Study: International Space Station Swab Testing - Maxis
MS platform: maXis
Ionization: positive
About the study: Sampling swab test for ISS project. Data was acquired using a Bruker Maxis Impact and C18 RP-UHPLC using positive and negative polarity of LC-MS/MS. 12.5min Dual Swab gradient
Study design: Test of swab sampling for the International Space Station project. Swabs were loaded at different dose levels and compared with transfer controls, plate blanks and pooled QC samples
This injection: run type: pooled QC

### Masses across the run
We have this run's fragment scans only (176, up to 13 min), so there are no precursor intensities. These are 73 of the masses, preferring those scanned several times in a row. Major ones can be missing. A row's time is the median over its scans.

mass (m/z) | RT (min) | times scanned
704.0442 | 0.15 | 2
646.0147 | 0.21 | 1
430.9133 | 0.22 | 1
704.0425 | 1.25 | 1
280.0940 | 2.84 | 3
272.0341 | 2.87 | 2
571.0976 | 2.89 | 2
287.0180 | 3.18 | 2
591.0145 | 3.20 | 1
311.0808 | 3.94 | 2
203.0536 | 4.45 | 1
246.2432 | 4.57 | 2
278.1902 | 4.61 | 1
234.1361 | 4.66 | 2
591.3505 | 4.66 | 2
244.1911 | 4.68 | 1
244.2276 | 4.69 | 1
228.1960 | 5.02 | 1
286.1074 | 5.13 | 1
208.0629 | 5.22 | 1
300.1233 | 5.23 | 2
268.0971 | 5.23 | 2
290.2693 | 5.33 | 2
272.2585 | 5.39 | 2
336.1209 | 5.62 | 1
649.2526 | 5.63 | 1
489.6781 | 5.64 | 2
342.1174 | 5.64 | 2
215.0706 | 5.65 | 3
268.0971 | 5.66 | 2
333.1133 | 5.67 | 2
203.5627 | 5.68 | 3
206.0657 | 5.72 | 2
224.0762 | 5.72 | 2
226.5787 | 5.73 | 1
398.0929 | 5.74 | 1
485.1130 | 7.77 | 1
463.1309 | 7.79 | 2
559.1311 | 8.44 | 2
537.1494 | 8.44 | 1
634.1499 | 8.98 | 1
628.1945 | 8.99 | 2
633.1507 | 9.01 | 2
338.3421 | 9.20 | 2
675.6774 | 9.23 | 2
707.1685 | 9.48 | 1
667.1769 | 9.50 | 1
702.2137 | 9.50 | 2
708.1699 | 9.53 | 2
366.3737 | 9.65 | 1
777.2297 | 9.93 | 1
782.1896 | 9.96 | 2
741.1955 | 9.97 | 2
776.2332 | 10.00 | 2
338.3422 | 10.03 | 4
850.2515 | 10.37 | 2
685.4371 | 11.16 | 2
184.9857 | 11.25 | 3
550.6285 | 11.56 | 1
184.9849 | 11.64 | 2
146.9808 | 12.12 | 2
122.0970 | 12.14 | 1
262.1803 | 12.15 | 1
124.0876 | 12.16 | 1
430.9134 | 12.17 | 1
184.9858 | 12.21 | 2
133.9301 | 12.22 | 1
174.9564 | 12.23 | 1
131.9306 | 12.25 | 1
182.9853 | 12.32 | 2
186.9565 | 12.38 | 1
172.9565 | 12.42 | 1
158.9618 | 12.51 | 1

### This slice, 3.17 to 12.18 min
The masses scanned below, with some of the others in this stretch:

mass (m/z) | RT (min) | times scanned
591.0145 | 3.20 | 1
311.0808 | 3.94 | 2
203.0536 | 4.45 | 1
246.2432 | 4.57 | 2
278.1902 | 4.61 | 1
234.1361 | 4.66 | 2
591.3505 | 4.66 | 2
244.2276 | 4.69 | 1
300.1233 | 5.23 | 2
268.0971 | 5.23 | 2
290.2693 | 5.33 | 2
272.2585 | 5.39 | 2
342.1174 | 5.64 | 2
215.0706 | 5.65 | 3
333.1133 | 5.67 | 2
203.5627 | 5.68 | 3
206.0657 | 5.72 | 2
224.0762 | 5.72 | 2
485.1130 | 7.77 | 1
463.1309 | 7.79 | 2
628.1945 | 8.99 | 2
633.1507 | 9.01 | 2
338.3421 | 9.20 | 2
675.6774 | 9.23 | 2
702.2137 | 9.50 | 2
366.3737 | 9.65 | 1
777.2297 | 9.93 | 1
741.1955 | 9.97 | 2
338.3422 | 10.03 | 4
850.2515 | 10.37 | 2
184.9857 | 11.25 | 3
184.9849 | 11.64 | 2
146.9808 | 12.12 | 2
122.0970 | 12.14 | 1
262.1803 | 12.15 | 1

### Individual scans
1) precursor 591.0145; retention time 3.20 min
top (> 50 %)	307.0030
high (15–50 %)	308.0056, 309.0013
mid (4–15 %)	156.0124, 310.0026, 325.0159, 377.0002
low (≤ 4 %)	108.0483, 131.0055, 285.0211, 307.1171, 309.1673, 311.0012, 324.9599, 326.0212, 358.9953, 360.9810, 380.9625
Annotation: Ion formula C20H18Cl2N8NaO4S2+; adduct and structure open. Confidence 0.97.

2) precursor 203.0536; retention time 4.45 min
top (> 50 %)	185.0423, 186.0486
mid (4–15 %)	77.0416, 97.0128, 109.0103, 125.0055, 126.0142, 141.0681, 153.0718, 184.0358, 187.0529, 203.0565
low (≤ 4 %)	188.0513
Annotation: Formula C12H10OS, ion [M+H]+. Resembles Diphenylsulfoxide (O=S(c1ccccc1)c1ccccc1) but not peak for peak; possibly an isomer.
Peak assignments:
97.0128 C5H5S+
109.0103 C6H5S+
125.0055 C6H5OS+
185.0423 C12H9S+

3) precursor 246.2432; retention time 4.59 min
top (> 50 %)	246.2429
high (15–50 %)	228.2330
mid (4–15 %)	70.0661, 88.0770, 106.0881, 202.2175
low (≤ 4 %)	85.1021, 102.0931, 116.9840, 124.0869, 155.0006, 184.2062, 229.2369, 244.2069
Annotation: Ion formula C14H32NO2+; adduct and structure open. Confidence 1.00.
Peak assignments:
85.1021 C6H13+
184.2062 C12H26N+
202.2175 C12H28NO+
228.2330 C14H30NO+
246.2429 precursor

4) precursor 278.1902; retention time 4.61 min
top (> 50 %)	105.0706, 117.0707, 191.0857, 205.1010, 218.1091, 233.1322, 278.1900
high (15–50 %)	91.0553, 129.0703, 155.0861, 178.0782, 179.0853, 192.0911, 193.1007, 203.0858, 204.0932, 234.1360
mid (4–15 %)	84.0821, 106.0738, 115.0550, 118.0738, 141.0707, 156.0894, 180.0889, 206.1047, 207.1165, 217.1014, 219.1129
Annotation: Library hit: Amitriptyline; C20H23N; [M+H]+; c12ccccc1C(=CCCN(C)C)c1ccccc1CC2.
Peak assignments:
84.0821 C5H10N+
91.0553 C7H7+ benzyl/tropylium
105.0706 C8H9+
115.0550 C9H7+
117.0707 C9H9+
129.0703 C10H9+
141.0707 C11H9+
155.0861 C12H11+
179.0853 C14H11+
191.0857 C15H11+
193.1007 C15H13+
205.1010 C16H13+
207.1165 C16H15+
233.1322 C18H17+
278.1900 precursor

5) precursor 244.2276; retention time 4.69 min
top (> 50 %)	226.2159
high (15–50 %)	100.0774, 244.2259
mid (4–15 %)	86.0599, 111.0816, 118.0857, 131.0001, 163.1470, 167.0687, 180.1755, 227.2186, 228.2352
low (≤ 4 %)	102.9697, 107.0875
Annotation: Likely formula C14H29NO2 ([M+H]+, ion C14H30NO2+). Confidence 0.87.
Peak assignments:
86.0599 C4H8NO+
100.0774 C5H10NO+
111.0816 C7H11O+
118.0857 C5H12NO2+
163.1470 C12H19+
180.1755 C12H22N+
226.2159 C14H28NO+
244.2259 precursor

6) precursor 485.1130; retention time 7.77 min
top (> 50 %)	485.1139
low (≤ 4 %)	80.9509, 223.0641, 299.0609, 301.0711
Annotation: Ion formula C23H21F3N2NaO3S+; adduct and structure open. Another ion of the same compound would help confirm this. Confidence 0.90.

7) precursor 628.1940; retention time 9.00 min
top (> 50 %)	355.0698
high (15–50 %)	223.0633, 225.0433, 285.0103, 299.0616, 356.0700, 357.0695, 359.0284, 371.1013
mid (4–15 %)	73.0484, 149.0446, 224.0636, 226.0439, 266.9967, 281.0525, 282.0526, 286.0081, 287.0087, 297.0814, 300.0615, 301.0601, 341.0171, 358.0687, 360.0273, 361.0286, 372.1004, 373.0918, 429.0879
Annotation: Reads as siloxane background ion. Confidence 0.95.

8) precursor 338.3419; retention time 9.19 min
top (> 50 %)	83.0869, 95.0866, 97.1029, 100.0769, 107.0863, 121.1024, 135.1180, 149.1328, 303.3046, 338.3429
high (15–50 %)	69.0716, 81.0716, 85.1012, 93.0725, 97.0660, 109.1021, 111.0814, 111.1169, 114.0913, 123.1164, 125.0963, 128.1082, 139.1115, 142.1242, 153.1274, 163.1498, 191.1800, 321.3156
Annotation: Ion formula C22H44NO+; adduct and structure open. Confidence 1.00.
Peak assignments:
69.0716 C5H9+
81.0716 C6H9+
83.0869 C6H11+
85.1012 C6H13+
95.0866 C7H11+
97.0660 C6H9O+
97.1029 C7H13+
100.0769 C5H10NO+
107.0863 C8H11+
109.1021 C8H13+
111.0814 C7H11O+
111.1169 C8H15+
114.0913 C6H12NO+
121.1024 C9H13+
123.1164 C9H15+
125.0963 C8H13O+
128.1082 C7H14NO+
135.1180 C10H15+
139.1115 C9H15O+
142.1242 C8H16NO+
149.1328 C11H17+
153.1274 C10H17O+
163.1498 C12H19+
303.3046 C22H39+
321.3156 C22H41O+
338.3429 precursor

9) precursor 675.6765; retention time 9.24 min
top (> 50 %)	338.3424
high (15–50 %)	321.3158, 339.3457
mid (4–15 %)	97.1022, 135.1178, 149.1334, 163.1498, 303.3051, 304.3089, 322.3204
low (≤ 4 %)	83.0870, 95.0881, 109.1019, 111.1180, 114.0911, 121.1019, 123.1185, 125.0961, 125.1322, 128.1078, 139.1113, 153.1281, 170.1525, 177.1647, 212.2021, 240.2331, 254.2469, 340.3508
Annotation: Ion formula C44H87N2O2+; adduct and structure open. Confidence 0.99.
Peak assignments:
97.1022 C7H13+
135.1178 C10H15+
149.1334 C11H17+
163.1498 C12H19+
321.3158 C22H41O+
338.3424 C22H44NO+

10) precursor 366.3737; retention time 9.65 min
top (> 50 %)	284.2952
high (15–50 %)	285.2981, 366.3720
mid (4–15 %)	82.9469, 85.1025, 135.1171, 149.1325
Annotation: Tentatively N-cyclohexyloctadecanamide, CCCCCCCCCCCCCCCCCC(=O)NC1CCCCC1 or a related isomer (C24H47NO, [M+H]+). Confidence 0.61.
Peak assignments:
85.1025 C6H13+
135.1171 C10H15+
149.1325 C11H17+
284.2952 C18H38NO+
366.3720 precursor

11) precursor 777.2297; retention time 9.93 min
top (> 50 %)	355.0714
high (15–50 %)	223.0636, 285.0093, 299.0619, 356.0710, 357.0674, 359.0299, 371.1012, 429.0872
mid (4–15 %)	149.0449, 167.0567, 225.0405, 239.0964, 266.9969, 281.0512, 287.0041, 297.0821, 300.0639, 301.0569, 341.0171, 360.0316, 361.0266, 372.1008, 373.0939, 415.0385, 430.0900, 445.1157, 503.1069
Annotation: Reads as siloxane background ion. Confidence 0.95.

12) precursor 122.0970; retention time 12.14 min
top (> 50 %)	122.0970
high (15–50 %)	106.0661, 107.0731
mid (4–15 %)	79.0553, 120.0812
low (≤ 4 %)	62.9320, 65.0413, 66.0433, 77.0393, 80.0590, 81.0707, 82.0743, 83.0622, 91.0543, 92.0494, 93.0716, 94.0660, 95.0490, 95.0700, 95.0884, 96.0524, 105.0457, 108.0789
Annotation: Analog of 3,5-Dimethylpyridine (Cc1cncc(C)c1); mass difference +14.0157, +CH2. Ion C8H12N+, neutral C8H11N. Suggests one more CH2 (methylated form or homolog). The link is tentative.
Peak assignments:
77.0393 C6H5+
79.0553 C6H7+
81.0707 C6H9+
91.0543 C7H7+
92.0494 C6H6N+
93.0716 C7H9+
94.0660 C6H8N+
106.0661 C7H8N+
122.0970 precursor

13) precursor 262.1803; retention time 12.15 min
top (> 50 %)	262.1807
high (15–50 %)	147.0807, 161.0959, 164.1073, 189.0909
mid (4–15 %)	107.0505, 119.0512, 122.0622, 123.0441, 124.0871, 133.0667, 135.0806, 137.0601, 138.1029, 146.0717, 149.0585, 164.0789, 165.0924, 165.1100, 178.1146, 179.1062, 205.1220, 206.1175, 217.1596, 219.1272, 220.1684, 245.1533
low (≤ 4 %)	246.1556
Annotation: Ion formula C16H24NO2+; adduct and structure open. Confidence 0.98.
Peak assignments:
107.0505 C7H7O+
119.0512 C8H7O+
122.0622 C7H8NO+
123.0441 C7H7O2+
133.0667 C9H9O+
135.0806 C9H11O+
137.0601 C8H9O2+
147.0807 C10H11O+
149.0585 C9H9O2+
161.0959 C11H13O+
164.1073 C10H14NO+
165.0924 C10H13O2+
179.1062 C11H15O2+
189.0909 C12H13O2+
205.1220 C13H17O2+
206.1175 C12H16NO2+
217.1596 C15H21O+
220.1684 C14H22NO+
245.1533 C16H21O2+
262.1807 precursor

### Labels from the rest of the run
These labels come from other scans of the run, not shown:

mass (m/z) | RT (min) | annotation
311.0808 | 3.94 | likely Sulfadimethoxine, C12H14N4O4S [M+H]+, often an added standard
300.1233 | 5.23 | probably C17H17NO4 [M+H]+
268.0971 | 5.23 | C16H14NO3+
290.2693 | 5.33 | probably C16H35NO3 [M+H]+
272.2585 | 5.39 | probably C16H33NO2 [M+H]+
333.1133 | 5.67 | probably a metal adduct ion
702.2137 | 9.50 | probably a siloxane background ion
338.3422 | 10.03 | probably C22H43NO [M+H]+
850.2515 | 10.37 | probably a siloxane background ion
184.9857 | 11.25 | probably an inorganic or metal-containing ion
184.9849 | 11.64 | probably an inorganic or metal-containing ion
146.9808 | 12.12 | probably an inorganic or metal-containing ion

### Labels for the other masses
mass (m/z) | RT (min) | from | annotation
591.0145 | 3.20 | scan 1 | C20H18Cl2N8NaO4S2+
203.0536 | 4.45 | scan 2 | tentatively Diphenylsulfoxide or an isomer, C12H10OS [M+H]+, usually a lab contaminant
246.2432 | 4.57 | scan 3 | C14H32NO2+
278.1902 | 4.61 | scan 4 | putatively Amitriptyline, C20H23N [M+H]+
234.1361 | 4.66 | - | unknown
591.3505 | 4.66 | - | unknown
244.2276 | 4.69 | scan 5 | probably C14H29NO2 [M+H]+
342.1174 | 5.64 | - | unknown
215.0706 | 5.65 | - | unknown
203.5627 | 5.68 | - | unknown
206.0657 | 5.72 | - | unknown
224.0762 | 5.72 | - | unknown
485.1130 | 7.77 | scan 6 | probably C23H21F3N2NaO3S+
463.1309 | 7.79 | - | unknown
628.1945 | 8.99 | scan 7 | probably a siloxane background ion
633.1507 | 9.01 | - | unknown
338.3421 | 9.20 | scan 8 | C22H44NO+
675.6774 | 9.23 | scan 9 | C44H87N2O2+
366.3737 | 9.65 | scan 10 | tentatively N-cyclohexyloctadecanamide or an isomer, C24H47NO [M+H]+, usually a lab contaminant
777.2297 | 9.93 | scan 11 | probably a siloxane background ion
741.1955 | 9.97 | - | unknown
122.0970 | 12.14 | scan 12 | C8H12N+
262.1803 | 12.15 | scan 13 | C16H24NO2+